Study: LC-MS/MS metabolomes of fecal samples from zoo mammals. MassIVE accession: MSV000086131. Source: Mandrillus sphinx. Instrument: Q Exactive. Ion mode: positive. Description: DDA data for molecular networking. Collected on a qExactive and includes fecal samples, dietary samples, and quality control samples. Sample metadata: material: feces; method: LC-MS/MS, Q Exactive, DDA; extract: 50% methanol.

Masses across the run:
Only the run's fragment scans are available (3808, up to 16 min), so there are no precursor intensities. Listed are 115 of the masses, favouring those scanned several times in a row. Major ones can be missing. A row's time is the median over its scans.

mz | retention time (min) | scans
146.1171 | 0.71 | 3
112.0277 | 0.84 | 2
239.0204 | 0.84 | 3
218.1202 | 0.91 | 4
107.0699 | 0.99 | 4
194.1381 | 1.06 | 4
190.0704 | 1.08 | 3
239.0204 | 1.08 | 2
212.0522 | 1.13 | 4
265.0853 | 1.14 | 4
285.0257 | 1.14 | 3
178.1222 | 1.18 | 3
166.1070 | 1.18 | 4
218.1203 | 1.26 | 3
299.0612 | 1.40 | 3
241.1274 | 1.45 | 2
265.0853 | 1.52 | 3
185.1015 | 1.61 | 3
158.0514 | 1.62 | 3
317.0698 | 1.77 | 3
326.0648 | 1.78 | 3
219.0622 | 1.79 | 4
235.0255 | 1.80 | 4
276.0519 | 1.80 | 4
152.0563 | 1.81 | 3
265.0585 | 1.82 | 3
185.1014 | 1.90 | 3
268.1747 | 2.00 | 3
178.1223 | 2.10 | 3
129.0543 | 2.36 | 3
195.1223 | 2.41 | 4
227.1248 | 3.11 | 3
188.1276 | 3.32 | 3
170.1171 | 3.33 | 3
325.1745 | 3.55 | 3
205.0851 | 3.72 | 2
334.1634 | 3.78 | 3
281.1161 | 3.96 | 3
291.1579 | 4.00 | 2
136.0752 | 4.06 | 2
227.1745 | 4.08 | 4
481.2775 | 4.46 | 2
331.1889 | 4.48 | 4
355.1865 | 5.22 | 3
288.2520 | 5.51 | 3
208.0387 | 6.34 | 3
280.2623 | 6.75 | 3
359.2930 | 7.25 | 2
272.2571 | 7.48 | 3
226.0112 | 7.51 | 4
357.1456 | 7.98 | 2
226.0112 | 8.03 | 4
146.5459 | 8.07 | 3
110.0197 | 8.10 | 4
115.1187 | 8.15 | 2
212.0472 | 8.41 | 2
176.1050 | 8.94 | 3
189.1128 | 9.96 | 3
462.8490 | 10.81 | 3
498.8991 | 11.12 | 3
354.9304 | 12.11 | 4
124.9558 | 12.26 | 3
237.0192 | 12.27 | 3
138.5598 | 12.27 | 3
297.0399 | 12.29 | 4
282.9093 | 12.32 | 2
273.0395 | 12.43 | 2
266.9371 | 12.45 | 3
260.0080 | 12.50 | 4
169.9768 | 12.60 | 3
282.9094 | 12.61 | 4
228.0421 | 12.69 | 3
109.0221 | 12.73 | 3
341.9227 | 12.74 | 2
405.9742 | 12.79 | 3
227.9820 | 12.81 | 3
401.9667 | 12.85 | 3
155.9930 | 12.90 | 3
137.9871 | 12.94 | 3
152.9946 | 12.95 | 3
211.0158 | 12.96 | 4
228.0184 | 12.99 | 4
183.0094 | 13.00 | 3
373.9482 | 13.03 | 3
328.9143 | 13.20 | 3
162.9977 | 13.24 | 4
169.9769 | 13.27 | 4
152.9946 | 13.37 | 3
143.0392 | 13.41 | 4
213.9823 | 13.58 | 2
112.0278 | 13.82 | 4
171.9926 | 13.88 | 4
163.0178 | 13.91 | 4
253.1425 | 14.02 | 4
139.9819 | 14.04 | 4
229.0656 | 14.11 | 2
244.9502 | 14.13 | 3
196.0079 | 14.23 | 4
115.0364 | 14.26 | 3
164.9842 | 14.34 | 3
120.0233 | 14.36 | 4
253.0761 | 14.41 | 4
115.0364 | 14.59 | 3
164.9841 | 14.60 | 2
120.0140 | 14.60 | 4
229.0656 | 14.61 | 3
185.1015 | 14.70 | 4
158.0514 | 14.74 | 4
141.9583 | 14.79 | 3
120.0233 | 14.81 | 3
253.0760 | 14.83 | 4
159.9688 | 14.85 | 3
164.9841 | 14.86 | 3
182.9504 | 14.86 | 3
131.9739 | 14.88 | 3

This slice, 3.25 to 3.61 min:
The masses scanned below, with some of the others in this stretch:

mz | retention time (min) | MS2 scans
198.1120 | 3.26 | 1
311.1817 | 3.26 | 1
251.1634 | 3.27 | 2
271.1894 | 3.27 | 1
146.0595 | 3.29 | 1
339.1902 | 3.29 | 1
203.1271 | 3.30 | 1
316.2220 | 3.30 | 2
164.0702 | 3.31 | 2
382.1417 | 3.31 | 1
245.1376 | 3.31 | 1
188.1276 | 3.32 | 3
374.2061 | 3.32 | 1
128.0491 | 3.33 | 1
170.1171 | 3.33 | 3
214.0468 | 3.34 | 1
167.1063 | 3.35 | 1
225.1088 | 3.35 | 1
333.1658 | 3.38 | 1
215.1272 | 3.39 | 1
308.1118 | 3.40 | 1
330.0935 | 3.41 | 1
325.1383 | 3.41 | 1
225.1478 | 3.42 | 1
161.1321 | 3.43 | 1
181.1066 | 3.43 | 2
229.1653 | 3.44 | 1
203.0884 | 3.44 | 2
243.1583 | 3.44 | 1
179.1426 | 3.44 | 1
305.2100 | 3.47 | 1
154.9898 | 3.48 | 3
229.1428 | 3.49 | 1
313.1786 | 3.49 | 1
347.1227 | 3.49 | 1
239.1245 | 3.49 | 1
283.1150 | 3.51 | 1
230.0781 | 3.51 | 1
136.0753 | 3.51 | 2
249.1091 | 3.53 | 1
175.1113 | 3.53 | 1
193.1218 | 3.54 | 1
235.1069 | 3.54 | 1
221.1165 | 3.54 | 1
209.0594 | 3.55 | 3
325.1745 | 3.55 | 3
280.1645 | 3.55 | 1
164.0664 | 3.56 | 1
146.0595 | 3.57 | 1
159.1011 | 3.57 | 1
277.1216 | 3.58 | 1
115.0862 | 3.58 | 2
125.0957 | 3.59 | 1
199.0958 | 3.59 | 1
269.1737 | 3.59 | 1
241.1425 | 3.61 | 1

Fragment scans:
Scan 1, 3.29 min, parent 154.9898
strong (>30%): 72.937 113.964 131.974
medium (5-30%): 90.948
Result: Reads as inorganic or metal-containing ion.

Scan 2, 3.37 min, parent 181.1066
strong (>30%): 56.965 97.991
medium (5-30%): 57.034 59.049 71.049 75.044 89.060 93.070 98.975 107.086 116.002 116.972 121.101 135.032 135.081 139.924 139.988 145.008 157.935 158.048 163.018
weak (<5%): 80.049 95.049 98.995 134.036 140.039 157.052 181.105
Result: C7H17O5+; most likely C7H16O5 as [M+H]+. No structure assigned. Some main peaks are unassigned, so the spectrum may be mixed.

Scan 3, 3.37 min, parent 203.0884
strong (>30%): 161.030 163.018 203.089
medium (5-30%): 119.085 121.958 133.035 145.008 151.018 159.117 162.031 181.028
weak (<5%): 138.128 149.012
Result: Ion formula probably C7H16NaO5+. Another ion of the same compound would help confirm this. Some main peaks are unassigned, so the spectrum may be mixed.

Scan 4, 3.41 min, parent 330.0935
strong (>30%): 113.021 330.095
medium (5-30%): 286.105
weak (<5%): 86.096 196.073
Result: C15H17NNaO6+; most likely C15H17NO6 as [M+Na]+. No structure assigned. Another ion of the same compound would help confirm this.
Fragment ions:
- m/z 330.095 precursor
- m/z 286.105 C14H17NNaO4+ loss of CO2
- m/z 196.073 C11H11NNaO+
- m/z 113.021 C3H6NaO3+
- m/z 86.096 C5H12N+

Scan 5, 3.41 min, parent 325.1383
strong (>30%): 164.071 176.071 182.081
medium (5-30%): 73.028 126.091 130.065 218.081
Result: Comes out with scan 4, and the two masses fit one molecule, C15H17NO6, as [M+Na]+ there and [M+NH4]+ here. That would make the ion C15H21N2O6+.
Possible structures for C15H17NO6 [M+NH4]+ (probability):
- O=C(O)Cc1cn(C2OCC(O)C(O)C2O)c2ccccc12 (in silico) (0.17)
- not listed (0.83)
Fragment ions:
- m/z 218.081 C12H12NO3+
- m/z 182.081 C9H12NO3+
- m/z 176.071 C10H10NO2+
- m/z 164.071 C9H10NO2+
- m/z 130.065 C9H8N+
- m/z 126.091 C7H12NO+
- m/z 73.028 C3H5O2+

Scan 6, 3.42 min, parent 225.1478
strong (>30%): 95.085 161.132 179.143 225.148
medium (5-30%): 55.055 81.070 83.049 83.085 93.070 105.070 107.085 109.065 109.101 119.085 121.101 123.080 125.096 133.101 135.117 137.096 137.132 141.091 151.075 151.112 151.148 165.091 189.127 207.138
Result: Ion formula C13H21O3+; adduct and structure open.
Fragment ions:
- m/z 225.148 precursor
- m/z 207.138 C13H19O2+ loss of H2O
- m/z 189.127 C13H17O+ loss of 2 H2O
- m/z 179.143 C12H19O+ loss of CH2O2
- m/z 165.091 C10H13O2+ loss of C3H8O
- m/z 161.132 C12H17+ loss of CH2O2 + H2O
- m/z 151.148 C11H19+ loss of C2H2O3
- m/z 151.112 C10H15O+ loss of C3H6O2
- m/z 151.075 C9H11O2+ loss of C4H10O
- m/z 141.091 C8H13O2+ loss of C5H8O
- m/z 137.132 C10H17+ loss of C3H4O3
- m/z 137.096 C9H13O+ loss of C4H8O2
- m/z 135.117 C10H15+ loss of C3H6O3
- m/z 133.101 C10H13+ loss of C3H8O3
- m/z 125.096 C8H13O+
- m/z 123.080 C8H11O+
- m/z 121.101 C9H13+
- m/z 119.085 C9H11+
- m/z 109.101 C8H13+
- m/z 109.065 C7H9O+
- m/z 107.085 C8H11+
- m/z 105.070 C8H9+
- m/z 95.085 C7H11+
- m/z 93.070 C7H9+
- m/z 83.085 C6H11+
- m/z 83.049 C5H7O+
- m/z 81.070 C6H9+
- m/z 55.055 C4H7+

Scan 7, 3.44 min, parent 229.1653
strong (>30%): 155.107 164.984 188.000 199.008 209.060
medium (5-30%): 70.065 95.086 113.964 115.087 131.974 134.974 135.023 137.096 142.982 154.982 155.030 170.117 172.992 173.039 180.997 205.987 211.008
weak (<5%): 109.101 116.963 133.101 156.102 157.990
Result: Ion formula probably C10H21N4O2+. The call may need more than this one scan. Some main peaks are unassigned, so the spectrum may be mixed.

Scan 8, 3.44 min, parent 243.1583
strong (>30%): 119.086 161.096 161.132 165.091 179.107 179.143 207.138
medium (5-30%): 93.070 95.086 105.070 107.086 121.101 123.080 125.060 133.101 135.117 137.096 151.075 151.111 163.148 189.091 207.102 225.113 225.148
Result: C13H23O4+; most likely C13H22O4 as [M+H]+. No structure assigned.
Fragment ions:
- m/z 225.148 C13H21O3+ loss of H2O
- m/z 207.138 C13H19O2+ loss of 2 H2O
- m/z 179.143 C12H19O+ loss of CH2O2 + H2O
- m/z 179.107 C11H15O2+
- m/z 165.091 C10H13O2+
- m/z 163.148 C12H19+ loss of CH4O4
- m/z 161.132 C12H17+
- m/z 161.096 C11H13O+
- m/z 151.111 C10H15O+ loss of C3H8O3
- m/z 137.096 C9H13O+
- m/z 135.117 C10H15+
- m/z 133.101 C10H13+
- m/z 125.060 C7H9O2+
- m/z 123.080 C8H11O+
- m/z 121.101 C9H13+
- m/z 119.086 C9H11+
- m/z 107.086 C8H11+
- m/z 105.070 C8H9+
- m/z 95.086 C7H11+
- m/z 93.070 C7H9+

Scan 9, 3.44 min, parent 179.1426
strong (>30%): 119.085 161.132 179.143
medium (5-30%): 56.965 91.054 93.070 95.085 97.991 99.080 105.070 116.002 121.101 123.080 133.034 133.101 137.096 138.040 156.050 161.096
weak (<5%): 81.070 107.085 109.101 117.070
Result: Ion formula C12H19O+; adduct and structure open.
Fragment ions:
- m/z 179.143 precursor
- m/z 161.132 C12H17+ loss of H2O
- m/z 137.096 C9H13O+ loss of C3H6
- m/z 133.101 C10H13+ loss of C2H6O
- m/z 123.080 C8H11O+ loss of C4H8
- m/z 121.101 C9H13+ loss of C3H6O
- m/z 119.085 C9H11+ loss of C3H8O
- m/z 117.070 C9H9+
- m/z 109.101 C8H13+ loss of C4H6O
- m/z 107.085 C8H11+ loss of C4H8O
- m/z 105.070 C8H9+ loss of C4H10O
- m/z 99.080 C6H11O+ loss of C6H8
- m/z 95.085 C7H11+ loss of C5H8O
- m/z 93.070 C7H9+ loss of C5H10O
- m/z 91.054 C7H7+ loss of C5H12O
- m/z 81.070 C6H9+ loss of C6H10O

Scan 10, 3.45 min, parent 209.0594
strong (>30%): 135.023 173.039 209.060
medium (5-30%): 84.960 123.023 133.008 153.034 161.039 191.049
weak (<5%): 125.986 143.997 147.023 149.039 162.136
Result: Neutral losses: H2O to 191.049, 2 H2O to 173.039. Candidate ion formulas, none certain: C14H9O2+ 0.84. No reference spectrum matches.

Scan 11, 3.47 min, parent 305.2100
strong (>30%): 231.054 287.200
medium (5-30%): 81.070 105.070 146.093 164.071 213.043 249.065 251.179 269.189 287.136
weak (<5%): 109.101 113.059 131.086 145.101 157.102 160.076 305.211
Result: Ion formula C19H29O3+; adduct and structure open.
Possible structures for C19H28O3 [M+H]+ (probability):
- 7a hydroxy dhea, CC12CCC3C(C(O)C=C4CC(O)CCC43C)C1CCC2=O (0.26)
- CC12CCC(O)C=C1CCC1C2C(=O)CC2(C)C(O)CCC12 (0.08)
- 11-Ketoandrosterone, CC12CC(=O)C3C(CCC4CC(O)CCC43C)C1CCC2=O (0.07)
- not listed (0.59)
Fragment ions:
- m/z 305.211 precursor
- m/z 287.200 C19H27O2+ loss of H2O
- m/z 269.189 C19H25O+ loss of 2 H2O
- m/z 251.179 C19H23+ loss of 3 H2O
- m/z 157.102 C12H13+
- m/z 145.101 C11H13+
- m/z 131.086 C10H11+
- m/z 113.059 C6H9O2+
- m/z 109.101 C8H13+
- m/z 105.070 C8H9+
- m/z 81.070 C6H9+

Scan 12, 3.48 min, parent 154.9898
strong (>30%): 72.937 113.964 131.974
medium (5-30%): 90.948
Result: Reads as inorganic or metal-containing ion.

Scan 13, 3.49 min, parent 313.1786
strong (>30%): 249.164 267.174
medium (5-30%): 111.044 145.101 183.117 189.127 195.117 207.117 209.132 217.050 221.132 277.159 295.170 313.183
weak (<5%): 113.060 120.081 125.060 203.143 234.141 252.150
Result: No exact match. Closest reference: 9-hydroxy-7-(2-hydroxypropan-2-yl)-1,4a-dimethyl-2,3,4,9,10,10a-hexahydrophenanthrene-1-carboxylic acid, CC(C)(O)c1ccc2c(c1)C(O)CC1C(C)(C(=O)O)CCCC21C ([M+H-H2O]+ 315.1955), shifted by -2.0157 (-H2). That gives C20H25O3+. The link is tentative.
Fragment ions:
- m/z 313.183 precursor
- m/z 295.170 C20H23O2+ loss of H2O
- m/z 277.159 C20H21O+ loss of 2 H2O
- m/z 267.174 C19H23O+ loss of CH2O2
- m/z 249.164 C19H21+ loss of CH2O2 + H2O
- m/z 209.132 C16H17+
- m/z 207.117 C16H15+
- m/z 195.117 C15H15+
- m/z 189.127 C13H17O+
- m/z 183.117 C14H15+
- m/z 145.101 C11H13+

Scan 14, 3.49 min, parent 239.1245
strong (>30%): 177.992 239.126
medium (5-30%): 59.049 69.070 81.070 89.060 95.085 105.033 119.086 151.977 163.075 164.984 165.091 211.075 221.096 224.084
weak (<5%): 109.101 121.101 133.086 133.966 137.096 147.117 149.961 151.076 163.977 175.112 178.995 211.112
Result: Ion formula probably C11H20NaO4+. The call may need more than this one scan.

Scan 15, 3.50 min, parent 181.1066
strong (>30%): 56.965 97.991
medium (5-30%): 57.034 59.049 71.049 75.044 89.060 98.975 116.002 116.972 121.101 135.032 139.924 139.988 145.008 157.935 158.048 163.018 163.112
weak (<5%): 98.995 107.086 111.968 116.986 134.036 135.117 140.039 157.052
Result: C7H17O5+; most likely C7H16O5 as [M+H]+. No structure assigned. Some main peaks are unassigned, so the spectrum may be mixed.

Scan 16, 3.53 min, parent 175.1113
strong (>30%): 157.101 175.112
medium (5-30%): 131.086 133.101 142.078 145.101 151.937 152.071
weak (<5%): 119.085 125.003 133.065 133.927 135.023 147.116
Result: Ion formula C12H15O+; adduct and structure open.
Fragment ions:
- m/z 175.112 precursor
- m/z 157.101 C12H13+ loss of H2O
- m/z 147.116 C11H15+ loss of CO
- m/z 145.101 C11H13+ loss of CH2O
- m/z 142.078 C11H10+•
- m/z 133.101 C10H13+ loss of C2H2O
- m/z 133.065 C9H9O+ loss of C3H6
- m/z 131.086 C10H11+ loss of C2H4O
- m/z 119.085 C9H11+ loss of C3H4O

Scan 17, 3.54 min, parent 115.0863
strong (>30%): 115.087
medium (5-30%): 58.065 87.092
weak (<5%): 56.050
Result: Tentatively 1,3-Dimethyl-2-imidazolidinone, CN1CCN(C)C1=O (C5H10N2O, [M+H]+).
Possible structures for C5H10N2O [M+H]+ (probability):
- 1,3-Dimethyl-2-imidazolidinone, CN1CCN(C)C1=O (0.68)
- 1-methylpiperazin-2-one, CN1CCNCC1=O (0.07)
- not listed (0.25)
Fragment ions:
- m/z 115.087 precursor
- m/z 87.092 C4H11N2+ loss of CO
- m/z 58.065 C3H8N+ loss of C2H3NO
- m/z 56.050 C3H6N+ loss of C2H5NO

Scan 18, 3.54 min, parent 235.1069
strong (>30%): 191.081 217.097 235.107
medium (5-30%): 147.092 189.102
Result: Ion formula C12H15N2O3+; adduct and structure open.
Fragment ions:
- m/z 235.107 precursor
- m/z 217.097 C12H13N2O2+ loss of H2O
- m/z 191.081 C10H11N2O2+ loss of C2H4O
- m/z 189.102 C11H13N2O+ loss of CH2O2
- m/z 147.092 C9H11N2+ loss of C3H4O3

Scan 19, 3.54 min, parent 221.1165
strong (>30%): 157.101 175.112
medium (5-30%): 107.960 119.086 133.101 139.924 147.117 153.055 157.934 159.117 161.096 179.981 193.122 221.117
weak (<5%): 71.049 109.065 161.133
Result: C13H17O3+; most likely C13H16O3 as [M+H]+. No structure assigned.
Possible structures (probability):
- CC12CCC(=O)C(CCC(=O)O)C1CCC2=O as [M+H-H2O]+ (0.09)
- CC12CCC3CC34C(=O)CCC(OC1=O)C24 as [M+H]+ (0.04)
- CC12CCCC3(C)C(=O)OC(C=CC1=O)C23 as [M+H]+ (0.04)
- not listed (0.83)
Fragment ions:
- m/z 221.117 precursor
- m/z 193.122 C12H17O2+ loss of CO
- m/z 175.112 C12H15O+ loss of CH2O2
- m/z 161.096 C11H13O+ loss of C2H4O2
- m/z 159.117 C12H15+ loss of CH2O3
- m/z 157.101 C12H13+ loss of CH2O2 + H2O
- m/z 153.055 C8H9O3+ loss of C5H8
- m/z 147.117 C11H15+ loss of C2H2O3
- m/z 133.101 C10H13+ loss of C3H4O3
- m/z 119.086 C9H11+
- m/z 109.065 C7H9O+
- m/z 71.049 C4H7O+

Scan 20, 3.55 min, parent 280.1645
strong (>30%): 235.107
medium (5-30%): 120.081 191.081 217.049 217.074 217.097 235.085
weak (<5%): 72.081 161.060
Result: Ion formula probably C14H22N3O3+.
Fragment ions:
- m/z 235.107 C12H15N2O3+ loss of C2H7N
- m/z 217.097 C12H13N2O2+
- m/z 191.081 C10H11N2O2+ loss of C4H11NO
- m/z 161.060 C10H9O2+
- m/z 120.081 C8H10N+
- m/z 72.081 C4H10N+

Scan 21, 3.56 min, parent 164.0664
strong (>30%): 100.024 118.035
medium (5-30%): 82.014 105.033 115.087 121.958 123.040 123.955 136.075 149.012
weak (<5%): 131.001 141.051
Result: Formula: undetermined. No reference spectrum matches.

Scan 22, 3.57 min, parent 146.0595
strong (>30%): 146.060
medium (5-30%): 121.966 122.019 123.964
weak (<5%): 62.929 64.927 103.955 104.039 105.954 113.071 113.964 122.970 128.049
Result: Ion formula probably C9H8NO+. Possibly formed in the source.

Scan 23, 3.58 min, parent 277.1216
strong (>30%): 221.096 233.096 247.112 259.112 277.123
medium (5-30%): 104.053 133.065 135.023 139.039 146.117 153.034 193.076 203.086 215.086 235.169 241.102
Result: Ion formula probably C19H17O2+.
Fragment ions:
- m/z 277.123 precursor
- m/z 259.112 C19H15O+ loss of H2O
- m/z 247.112 C18H15O+ loss of CH2O
- m/z 241.102 C19H13+ loss of 2 H2O
- m/z 233.096 C17H13O+ loss of C2H4O
- m/z 221.096 C16H13O+ loss of C3H4O
- m/z 215.086 C17H11+ loss of C2H6O2
- m/z 133.065 C9H9O+

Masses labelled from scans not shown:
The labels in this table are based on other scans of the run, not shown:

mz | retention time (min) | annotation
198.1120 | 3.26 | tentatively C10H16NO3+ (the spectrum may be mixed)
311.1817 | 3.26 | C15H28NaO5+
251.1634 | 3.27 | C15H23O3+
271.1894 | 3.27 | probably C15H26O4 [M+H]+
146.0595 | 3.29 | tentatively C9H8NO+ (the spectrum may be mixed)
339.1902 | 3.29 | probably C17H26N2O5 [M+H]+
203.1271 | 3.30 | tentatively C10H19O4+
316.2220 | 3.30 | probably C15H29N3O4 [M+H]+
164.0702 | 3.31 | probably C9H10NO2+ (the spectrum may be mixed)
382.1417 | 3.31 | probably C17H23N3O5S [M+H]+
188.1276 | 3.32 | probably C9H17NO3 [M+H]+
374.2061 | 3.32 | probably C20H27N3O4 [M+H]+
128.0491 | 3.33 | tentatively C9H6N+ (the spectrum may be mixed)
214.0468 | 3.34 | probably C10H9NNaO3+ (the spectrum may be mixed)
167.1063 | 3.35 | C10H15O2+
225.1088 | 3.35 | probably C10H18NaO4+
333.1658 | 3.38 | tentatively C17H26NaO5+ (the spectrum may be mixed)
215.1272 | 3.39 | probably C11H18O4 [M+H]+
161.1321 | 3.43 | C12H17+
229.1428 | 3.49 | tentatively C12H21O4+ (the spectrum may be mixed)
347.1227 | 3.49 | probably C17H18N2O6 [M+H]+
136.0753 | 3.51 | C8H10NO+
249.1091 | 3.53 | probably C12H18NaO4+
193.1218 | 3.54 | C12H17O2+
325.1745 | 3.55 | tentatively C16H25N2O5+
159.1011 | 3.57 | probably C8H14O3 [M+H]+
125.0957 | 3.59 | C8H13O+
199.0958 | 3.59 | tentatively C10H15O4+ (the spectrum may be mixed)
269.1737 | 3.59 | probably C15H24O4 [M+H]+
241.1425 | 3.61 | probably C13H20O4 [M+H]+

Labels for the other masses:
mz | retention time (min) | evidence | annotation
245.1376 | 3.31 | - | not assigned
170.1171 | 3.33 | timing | probably [M+H-H2O]+ of the molecule that gives 188.1276 (C9H17NO3)
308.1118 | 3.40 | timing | probably [M+H]+ of the molecule that gives 325.1383 (C15H17NO6)
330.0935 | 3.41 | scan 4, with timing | probably [M+Na]+ of the molecule that gives 325.1383 (C15H17NO6)
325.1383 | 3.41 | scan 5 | probably C15H17NO6 [M+NH4]+
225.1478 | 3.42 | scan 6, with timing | probably [M+H-H2O]+ of the molecule that gives 243.1583 (C13H22O4)
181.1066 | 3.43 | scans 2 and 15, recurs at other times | probably C7H16O5 [M+H]+ (the spectrum may be mixed) (perhaps background, or a peak's tail)
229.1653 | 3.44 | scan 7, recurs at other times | tentatively C10H21N4O2+ (the spectrum may be mixed) (perhaps background, or a peak's tail)
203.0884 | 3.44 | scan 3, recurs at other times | tentatively C7H16NaO5+ (the spectrum may be mixed) (perhaps background, or a peak's tail)
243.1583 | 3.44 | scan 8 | probably C13H22O4 [M+H]+
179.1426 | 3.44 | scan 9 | C12H19O+
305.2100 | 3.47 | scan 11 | C19H29O3+
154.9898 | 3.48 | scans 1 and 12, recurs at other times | probably an inorganic or metal-containing ion (perhaps background, or a peak's tail)
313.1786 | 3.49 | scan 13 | C20H25O3+
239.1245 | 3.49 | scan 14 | tentatively C11H20NaO4+
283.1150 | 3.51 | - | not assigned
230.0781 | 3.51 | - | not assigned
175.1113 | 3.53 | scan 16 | C12H15O+
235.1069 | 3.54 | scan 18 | C12H15N2O3+
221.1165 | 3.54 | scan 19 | probably C13H16O3 [M+H]+
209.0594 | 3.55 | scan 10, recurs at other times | not assigned (perhaps background, or a peak's tail)
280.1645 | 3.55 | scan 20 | tentatively C14H22N3O3+
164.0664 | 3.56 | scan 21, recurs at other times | not assigned (perhaps background, or a peak's tail)
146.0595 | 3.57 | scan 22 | tentatively C9H8NO+
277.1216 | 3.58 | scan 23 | tentatively C19H17O2+
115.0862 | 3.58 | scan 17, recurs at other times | tentatively 1,3-Dimethyl-2-imidazolidinone, C5H10N2O [M+H]+ (perhaps background, or a peak's tail)

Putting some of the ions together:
- At 3.32 min, 2 masses probably come from one molecule, C9H17NO3: 188.1276 [M+H]+ and 170.1171 [M+H-H2O]+.
- At 3.41 min, 3 masses probably come from one molecule, C15H17NO6: 325.1383 [M+NH4]+, 308.1118 [M+H]+ and 330.0935 [M+Na]+.
- At 3.44 min, 2 masses probably come from one molecule, C13H22O4: 243.1583 [M+H]+ and 225.1478 [M+H-H2O]+.